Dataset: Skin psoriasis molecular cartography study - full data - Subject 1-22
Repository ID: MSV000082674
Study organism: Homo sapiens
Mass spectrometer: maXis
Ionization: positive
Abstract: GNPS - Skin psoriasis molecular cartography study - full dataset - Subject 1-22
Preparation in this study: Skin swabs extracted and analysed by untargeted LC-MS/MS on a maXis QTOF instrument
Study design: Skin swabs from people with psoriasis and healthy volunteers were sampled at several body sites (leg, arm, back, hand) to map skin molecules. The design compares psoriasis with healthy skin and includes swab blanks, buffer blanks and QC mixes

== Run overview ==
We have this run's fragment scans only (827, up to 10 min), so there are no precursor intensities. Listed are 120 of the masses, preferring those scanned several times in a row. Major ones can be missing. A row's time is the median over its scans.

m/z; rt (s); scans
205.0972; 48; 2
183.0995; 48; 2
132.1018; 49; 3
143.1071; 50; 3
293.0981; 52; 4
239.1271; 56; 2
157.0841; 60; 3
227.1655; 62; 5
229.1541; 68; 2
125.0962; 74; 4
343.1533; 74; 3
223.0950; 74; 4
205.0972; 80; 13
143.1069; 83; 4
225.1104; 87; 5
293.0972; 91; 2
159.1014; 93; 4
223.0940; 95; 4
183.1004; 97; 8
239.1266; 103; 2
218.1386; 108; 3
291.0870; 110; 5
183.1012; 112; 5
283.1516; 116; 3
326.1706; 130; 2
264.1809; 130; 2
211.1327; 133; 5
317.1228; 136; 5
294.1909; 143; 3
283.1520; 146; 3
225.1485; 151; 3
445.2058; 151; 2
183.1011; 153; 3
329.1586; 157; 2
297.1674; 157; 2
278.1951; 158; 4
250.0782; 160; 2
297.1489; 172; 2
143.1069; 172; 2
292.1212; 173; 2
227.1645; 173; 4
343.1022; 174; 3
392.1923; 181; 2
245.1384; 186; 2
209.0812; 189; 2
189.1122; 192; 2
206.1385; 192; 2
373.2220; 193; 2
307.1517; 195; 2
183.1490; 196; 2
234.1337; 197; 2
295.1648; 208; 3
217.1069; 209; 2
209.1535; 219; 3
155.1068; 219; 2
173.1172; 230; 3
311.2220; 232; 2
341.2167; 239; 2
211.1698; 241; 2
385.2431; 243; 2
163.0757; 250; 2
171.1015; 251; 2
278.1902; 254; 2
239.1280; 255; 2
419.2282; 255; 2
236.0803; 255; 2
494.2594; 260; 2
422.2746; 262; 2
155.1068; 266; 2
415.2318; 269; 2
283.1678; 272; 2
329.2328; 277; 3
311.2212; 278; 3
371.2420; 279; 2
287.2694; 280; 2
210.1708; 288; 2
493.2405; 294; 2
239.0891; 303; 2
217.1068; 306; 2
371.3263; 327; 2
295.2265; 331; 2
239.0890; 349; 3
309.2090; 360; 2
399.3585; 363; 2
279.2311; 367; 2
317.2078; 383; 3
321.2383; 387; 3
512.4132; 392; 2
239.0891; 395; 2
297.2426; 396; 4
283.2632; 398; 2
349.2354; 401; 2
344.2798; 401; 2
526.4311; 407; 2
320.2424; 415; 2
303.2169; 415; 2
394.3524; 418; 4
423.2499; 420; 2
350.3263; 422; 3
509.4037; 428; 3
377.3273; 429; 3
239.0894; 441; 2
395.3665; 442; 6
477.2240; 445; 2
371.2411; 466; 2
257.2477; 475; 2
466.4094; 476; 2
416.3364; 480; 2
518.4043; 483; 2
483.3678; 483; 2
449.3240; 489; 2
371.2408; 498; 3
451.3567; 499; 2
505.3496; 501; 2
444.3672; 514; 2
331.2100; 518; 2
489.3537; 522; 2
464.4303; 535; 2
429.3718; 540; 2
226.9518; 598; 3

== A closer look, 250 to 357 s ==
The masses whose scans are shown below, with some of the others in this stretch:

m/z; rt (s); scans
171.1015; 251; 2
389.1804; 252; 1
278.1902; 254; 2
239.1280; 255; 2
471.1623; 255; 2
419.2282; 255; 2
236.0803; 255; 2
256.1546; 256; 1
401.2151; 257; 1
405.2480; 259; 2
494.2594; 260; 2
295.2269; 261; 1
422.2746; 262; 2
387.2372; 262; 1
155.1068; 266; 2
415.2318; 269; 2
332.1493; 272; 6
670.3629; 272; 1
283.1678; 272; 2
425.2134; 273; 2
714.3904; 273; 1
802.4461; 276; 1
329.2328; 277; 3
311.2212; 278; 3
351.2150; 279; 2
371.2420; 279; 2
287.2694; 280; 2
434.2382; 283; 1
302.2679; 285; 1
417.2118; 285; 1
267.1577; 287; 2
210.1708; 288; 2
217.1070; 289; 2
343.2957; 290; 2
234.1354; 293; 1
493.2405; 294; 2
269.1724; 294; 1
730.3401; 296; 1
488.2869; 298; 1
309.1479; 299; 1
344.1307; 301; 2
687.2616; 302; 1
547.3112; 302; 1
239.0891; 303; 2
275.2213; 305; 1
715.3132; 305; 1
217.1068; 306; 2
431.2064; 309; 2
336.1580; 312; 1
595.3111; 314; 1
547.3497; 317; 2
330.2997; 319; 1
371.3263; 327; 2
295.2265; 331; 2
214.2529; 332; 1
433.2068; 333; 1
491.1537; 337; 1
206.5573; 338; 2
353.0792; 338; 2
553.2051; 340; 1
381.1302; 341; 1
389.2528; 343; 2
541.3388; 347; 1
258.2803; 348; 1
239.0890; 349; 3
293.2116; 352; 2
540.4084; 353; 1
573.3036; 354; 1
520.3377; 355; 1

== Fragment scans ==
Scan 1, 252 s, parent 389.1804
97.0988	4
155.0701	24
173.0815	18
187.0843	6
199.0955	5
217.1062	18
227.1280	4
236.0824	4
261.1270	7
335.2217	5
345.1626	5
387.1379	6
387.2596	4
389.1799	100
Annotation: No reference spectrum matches. No formula scored well. Losses from the precursor: C6H10O5 to 227.1280.

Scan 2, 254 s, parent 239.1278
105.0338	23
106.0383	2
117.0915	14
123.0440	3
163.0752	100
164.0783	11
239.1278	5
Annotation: C13H19O4+; most likely C13H18O4 as [M+H]+. No structure assigned. Estimated probability 1.00.
Fragment ions: 239.1278 C13H19O4+ precursor; 163.0752 C10H11O2+ (C3H8O2 lost); 117.0915 C6H13O2+; 105.0338 C7H5O+

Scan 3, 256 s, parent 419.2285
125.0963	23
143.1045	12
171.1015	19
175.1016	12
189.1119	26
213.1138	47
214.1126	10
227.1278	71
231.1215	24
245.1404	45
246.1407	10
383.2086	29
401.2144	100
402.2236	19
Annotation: Best ion formula, uncertain: C20H35O9+.
Fragment ions: 402.2236 C20H34O8+•; 401.2144 C20H33O8+ (H2O lost); 383.2086 C20H31O7+ (2 H2O lost); 231.1215 C11H19O5+; 227.1278 C12H19O4+; 189.1119 C9H17O4+; 171.1015 C9H15O3+; 125.0963 C8H13O+

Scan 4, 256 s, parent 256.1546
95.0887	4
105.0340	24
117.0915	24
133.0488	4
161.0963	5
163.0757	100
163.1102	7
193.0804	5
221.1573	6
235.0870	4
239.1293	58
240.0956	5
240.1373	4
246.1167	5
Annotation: Elutes with scan 2, and the two masses fit one molecule, C13H18O4, as [M+H]+ there and [M+NH4]+ here. So this ion is probably C13H22NO4+.
Fragment ions: 239.1293 C13H19O4+ (NH3 lost); 163.0757 C10H11O2+; 161.0963 C11H13O+; 133.0488 C5H9O4+; 117.0915 C6H13O2+; 105.0340 C7H5O+

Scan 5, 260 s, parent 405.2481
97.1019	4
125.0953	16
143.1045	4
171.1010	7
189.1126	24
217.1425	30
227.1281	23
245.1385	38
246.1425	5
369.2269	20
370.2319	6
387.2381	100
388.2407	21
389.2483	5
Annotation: Best ion formula, uncertain: C20H37O8+.
Fragment ions: 387.2381 C20H35O7+ (H2O lost); 369.2269 C20H33O6+ (2 H2O lost); 245.1385 C12H21O5+; 227.1281 C12H19O4+; 217.1425 C11H21O4+; 189.1126 C9H17O4+; 171.1010 C9H15O3+; 125.0953 C8H13O+; 97.1019 C7H13+

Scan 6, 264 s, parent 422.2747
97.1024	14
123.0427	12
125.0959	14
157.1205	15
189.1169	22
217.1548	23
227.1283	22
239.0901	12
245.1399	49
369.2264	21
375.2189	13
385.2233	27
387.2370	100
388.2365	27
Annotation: Ion formula C20H40NO8+; adduct and structure open. A better scan would help confirm this.

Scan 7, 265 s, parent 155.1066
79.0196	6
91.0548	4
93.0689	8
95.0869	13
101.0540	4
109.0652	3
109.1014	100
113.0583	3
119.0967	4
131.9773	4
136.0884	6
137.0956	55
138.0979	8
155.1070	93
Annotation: C9H15O2+; most likely C9H14O2 as [M+H]+. No structure assigned. Estimated probability 0.95.
Fragment ions: 155.1070 C9H15O2+ precursor; 137.0956 C9H13O+ (H2O lost); 109.1014 C8H13+ (CH2O2 lost); 93.0689 C7H9+ (C2H6O2 lost)
Structure candidates for C9H14O2 [M+H]+, most likely first: 4-methyl-2-propan-2-yl-2,3-dihydropyran-6-one, CC1=CC(=O)OC(C(C)C)C1, p=31%; 2-nonen-4-olide, CCCCCC1C=CC(=O)O1, p=16%; 2-butan-2-yl-2,3-dihydropyran-6-one, CCC(C)C1CC=CC(=O)O1, p=4%; 2-butyl-3-methyl-2H-furan-5-one, CCCCC1OC(=O)C=C1C, p=3%; 2-(3-methylcyclohexen-1-yl)acetic acid, CC1C=C(CC(=O)O)CCC1, p=3%; none of these, p=43%

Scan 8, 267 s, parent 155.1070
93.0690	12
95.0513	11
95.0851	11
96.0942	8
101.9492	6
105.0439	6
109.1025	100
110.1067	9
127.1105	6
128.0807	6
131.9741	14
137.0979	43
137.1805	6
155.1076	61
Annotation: Ion formula C9H15O2+; adduct and structure open. A better scan would help confirm this.

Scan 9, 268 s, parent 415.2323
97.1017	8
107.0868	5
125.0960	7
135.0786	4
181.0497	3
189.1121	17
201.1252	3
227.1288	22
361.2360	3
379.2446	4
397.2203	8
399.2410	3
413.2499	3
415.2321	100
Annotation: Ion formula C21H35O8+; adduct and structure open. A better scan would help confirm this. Estimated probability 0.91.
Fragment ions: 415.2321 C21H35O8+ precursor; 397.2203 C21H33O7+ (H2O lost); 227.1288 C12H19O4+; 189.1121 C9H17O4+; 181.0497 C9H9O4+; 125.0960 C8H13O+; 97.1017 C7H13+

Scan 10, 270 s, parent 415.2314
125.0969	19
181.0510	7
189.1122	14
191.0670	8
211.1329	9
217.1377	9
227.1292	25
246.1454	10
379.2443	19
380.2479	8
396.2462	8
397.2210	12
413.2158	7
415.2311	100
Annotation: Best ion formula, uncertain: C21H35O8+. A better scan would help confirm this.

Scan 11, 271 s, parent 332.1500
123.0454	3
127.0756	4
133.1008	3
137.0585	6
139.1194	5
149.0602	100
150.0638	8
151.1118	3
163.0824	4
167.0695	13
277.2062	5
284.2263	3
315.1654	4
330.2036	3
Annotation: Best ion formula, uncertain: C18H22NO5+. Estimated probability 0.85.
Fragment ions: 167.0695 C9H11O3+; 149.0602 C9H9O2+; 137.0585 C8H9O2+; 127.0756 C7H11O2+

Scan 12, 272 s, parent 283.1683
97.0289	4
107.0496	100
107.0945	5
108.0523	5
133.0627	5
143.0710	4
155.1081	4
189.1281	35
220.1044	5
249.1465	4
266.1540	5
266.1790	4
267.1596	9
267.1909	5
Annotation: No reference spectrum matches. Formula candidates: C19H23O2+, score 0.76. Top candidate: [M+H]+ of C19H22O2. Assuming C19H23O2+: assigned ions: 189.1281 C13H17O+, 107.0496 C7H7O+, 97.0289 C5H5O2+.

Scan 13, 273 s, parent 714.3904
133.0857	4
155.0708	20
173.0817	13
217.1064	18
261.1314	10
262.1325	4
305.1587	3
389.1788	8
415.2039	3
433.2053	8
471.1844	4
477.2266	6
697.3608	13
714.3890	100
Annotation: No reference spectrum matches. No formula scored well. Losses from the precursor: NH3 to 697.3608. Small ions: 155.0708 C8H11O3+.

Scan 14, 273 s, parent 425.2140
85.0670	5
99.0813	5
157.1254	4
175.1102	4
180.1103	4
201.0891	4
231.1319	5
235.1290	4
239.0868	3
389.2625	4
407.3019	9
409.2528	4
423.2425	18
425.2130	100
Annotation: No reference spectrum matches. No formula scored well. Small ions: 99.0813 C6H11O+.

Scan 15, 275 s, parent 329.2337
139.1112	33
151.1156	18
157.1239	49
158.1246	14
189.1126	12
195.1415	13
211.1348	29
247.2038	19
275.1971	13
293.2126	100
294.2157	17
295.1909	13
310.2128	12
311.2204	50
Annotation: Best ion formula, uncertain: C18H33O5+. A better scan would help confirm this. Estimated probability 0.88.
Fragment ions: 311.2204 C18H31O4+ (H2O lost); 310.2128 C18H30O4+•; 295.1909 C17H27O4+; 293.2126 C18H29O3+ (2 H2O lost); 247.2038 C17H27O+; 189.1126 C9H17O4+; 139.1112 C9H15O+

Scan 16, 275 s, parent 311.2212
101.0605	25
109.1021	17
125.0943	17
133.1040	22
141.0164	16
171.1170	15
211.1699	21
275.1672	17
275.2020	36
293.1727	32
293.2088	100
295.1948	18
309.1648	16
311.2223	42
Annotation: C18H31O4+; most likely C18H30O4 as [M+H]+. No structure assigned.

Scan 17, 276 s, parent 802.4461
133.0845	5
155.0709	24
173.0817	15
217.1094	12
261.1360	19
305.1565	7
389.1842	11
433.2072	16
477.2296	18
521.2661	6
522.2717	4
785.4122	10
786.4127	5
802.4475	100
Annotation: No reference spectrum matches. No formula scored well. Small ions: 155.0709 C8H11O3+.

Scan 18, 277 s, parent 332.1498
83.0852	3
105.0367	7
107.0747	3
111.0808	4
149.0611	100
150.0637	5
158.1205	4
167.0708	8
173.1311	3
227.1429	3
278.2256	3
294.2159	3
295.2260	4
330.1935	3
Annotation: Ion formula C18H22NO5+; adduct and structure open.

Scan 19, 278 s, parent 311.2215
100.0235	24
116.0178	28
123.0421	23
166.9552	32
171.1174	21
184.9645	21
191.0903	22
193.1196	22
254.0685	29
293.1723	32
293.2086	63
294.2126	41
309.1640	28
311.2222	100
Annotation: C18H31O4+; most likely C18H30O4 as [M+H]+. No structure assigned. Some main peaks are unassigned, so the spectrum may be mixed.

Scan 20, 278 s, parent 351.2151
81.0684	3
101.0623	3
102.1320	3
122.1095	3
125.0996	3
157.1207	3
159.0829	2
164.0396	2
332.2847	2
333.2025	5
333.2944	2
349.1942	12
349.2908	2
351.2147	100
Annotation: Best ion formula, uncertain: C20H31O5+.

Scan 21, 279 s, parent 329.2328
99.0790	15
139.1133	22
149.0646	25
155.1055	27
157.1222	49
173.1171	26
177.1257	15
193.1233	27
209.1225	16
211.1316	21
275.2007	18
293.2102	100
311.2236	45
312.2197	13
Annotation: Ion formula C18H33O5+; adduct and structure open. A better scan would help confirm this. Estimated probability 0.96.
Fragment ions: 311.2236 C18H31O4+ (H2O lost); 293.2102 C18H29O3+ (2 H2O lost); 275.2007 C18H27O2+ (3 H2O lost); 211.1316 C12H19O3+; 173.1171 C9H17O3+; 157.1222 C9H17O2+; 155.1055 C9H15O2+

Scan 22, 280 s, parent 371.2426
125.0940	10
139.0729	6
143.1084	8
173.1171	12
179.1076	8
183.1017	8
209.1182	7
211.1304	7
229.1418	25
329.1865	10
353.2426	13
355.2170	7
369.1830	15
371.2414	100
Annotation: Best ion formula, uncertain: C20H35O6+.

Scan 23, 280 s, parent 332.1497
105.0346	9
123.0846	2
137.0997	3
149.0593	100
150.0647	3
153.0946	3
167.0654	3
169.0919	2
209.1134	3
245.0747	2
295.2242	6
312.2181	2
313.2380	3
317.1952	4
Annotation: Ion formula C18H22NO5+; adduct and structure open. A better scan would help confirm this. Estimated probability 0.97.
Fragment ions: 149.0593 C9H9O2+; 105.0346 C7H5O+

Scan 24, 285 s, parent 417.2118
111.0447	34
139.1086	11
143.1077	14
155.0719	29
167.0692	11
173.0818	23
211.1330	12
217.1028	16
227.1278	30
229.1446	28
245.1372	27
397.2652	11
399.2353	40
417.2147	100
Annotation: Ion formula C20H33O9+; adduct and structure open. Another ion of the same compound would help confirm this.

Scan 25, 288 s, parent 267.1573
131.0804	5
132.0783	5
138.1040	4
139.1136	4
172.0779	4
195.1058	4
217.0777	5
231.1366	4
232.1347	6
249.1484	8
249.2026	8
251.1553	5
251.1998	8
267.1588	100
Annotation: Ion formula C15H23O4+; adduct and structure open. A better scan would help confirm this.

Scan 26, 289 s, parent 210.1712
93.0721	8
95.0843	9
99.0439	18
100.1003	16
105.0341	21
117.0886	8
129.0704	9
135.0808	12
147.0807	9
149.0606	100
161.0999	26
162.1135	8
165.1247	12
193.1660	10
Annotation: Best ion formula, uncertain: C9H24NO4+. The call may need more than this one scan. Some main peaks are unassigned, so the spectrum may be mixed.

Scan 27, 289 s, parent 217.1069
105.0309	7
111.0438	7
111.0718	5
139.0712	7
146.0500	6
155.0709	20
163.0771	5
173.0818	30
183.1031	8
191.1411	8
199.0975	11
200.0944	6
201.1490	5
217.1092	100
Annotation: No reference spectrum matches. Formula candidates: C10H17O5+, score 0.87. Top candidate: [M+H]+ of C10H16O5. Assuming C10H17O5+: fragments: 199.0975 C10H15O4+, 173.0818 C8H13O4+, 155.0709 C8H11O3+, 111.0438 C6H7O2+. Losses from the precursor: H2O to 199.0975.

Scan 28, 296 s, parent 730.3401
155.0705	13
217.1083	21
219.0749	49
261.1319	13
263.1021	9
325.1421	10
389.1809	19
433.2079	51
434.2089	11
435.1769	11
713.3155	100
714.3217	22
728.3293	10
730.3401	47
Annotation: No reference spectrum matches. Formula candidates: C36H53NNaO13+, score 0.14. Losses from the precursor: NH3 to 713.3155.

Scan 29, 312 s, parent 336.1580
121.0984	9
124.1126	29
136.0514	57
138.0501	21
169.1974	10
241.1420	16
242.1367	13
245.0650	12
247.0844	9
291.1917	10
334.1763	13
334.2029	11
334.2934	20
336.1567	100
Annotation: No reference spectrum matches. No formula scored well. Small ions: 124.1126 C8H14N+.

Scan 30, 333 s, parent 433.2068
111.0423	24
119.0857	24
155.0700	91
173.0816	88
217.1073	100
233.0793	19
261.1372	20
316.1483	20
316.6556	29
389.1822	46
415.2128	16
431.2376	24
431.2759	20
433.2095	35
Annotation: Best ion formula, uncertain: C20H33O10+. Estimated probability 0.60.
Fragment ions: 433.2095 C20H33O10+ precursor; 389.1822 C18H29O9+ (C2H4O lost); 233.0793 C13H13O4+; 217.1073 C10H17O5+; 173.0816 C8H13O4+; 155.0700 C8H11O3+; 119.0857 C9H11+

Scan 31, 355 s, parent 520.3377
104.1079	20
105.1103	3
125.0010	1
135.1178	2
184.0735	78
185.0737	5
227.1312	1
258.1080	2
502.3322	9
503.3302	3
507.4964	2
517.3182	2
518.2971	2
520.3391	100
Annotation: [M+H]+ of LPC 18:2, C26H50NO7P (rule-based lipid annotation).
Fragment ions: 520.3391 C26H51NO7P+ precursor; 502.3322 C26H49NO6P+ (H2O lost); 184.0735 C5H15NO4P+; 104.1079 C5H14NO+

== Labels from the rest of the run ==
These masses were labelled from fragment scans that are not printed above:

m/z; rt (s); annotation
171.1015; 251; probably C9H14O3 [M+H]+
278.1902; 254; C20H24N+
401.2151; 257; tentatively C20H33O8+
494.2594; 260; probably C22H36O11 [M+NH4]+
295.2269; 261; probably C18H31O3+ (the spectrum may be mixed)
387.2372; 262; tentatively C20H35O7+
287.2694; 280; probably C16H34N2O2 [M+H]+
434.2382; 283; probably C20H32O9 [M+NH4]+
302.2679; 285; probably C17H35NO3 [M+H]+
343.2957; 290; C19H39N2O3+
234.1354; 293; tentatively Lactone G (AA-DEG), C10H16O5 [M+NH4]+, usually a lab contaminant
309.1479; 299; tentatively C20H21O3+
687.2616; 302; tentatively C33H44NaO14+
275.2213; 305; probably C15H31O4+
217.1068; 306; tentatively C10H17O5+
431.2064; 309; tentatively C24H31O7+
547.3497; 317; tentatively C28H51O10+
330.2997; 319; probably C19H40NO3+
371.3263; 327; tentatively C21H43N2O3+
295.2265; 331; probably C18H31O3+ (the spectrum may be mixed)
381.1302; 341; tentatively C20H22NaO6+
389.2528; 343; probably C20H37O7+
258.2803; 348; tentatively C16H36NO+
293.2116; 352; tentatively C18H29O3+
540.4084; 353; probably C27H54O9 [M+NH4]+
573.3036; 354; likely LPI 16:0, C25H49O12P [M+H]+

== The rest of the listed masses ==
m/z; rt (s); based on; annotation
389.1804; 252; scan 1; unknown
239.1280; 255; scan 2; probably C13H18O4 [M+H]+
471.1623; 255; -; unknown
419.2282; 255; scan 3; tentatively C20H35O9+
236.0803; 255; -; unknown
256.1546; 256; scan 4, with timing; probably [M+NH4]+ of the molecule that gives 239.1280 (C13H18O4)
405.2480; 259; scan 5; tentatively C20H37O8+
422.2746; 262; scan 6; probably C20H40NO8+
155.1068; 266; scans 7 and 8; probably C9H14O2 [M+H]+
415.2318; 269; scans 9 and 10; probably C21H35O8+
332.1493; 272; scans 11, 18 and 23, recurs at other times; tentatively C18H22NO5+ (perhaps background, or a peak's tail)
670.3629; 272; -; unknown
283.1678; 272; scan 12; unknown
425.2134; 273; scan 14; unknown
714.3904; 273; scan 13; unknown
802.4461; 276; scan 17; unknown
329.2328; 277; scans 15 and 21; tentatively C18H33O5+
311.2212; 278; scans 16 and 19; probably C18H30O4 [M+H]+
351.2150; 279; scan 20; tentatively C20H31O5+
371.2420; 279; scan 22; tentatively C20H35O6+
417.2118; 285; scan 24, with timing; probably [M+H]+ of the molecule that gives 434.2382 (C20H32O9)
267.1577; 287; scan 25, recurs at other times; probably C15H23O4+ (perhaps background, or a peak's tail)
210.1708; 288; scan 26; tentatively C9H24NO4+ (the spectrum may be mixed)
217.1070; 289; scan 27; unknown
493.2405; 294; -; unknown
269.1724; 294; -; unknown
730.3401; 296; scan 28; unknown
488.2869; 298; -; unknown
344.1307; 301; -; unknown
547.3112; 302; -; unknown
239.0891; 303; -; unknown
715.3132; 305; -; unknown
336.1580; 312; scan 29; unknown
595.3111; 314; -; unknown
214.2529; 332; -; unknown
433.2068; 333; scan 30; tentatively C20H33O10+
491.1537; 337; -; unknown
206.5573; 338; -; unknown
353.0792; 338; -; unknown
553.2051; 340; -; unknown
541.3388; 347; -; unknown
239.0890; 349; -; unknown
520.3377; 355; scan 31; LPC 18:2, C26H50NO7P [M+H]+

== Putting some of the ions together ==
- At 255 s, 2 masses probably come from one molecule, C13H18O4: 239.1280 [M+H]+ and 256.1546 [M+NH4]+.
- At 283 s, 2 masses probably come from one molecule, C20H32O9: 434.2382 [M+NH4]+ and 417.2118 [M+H]+.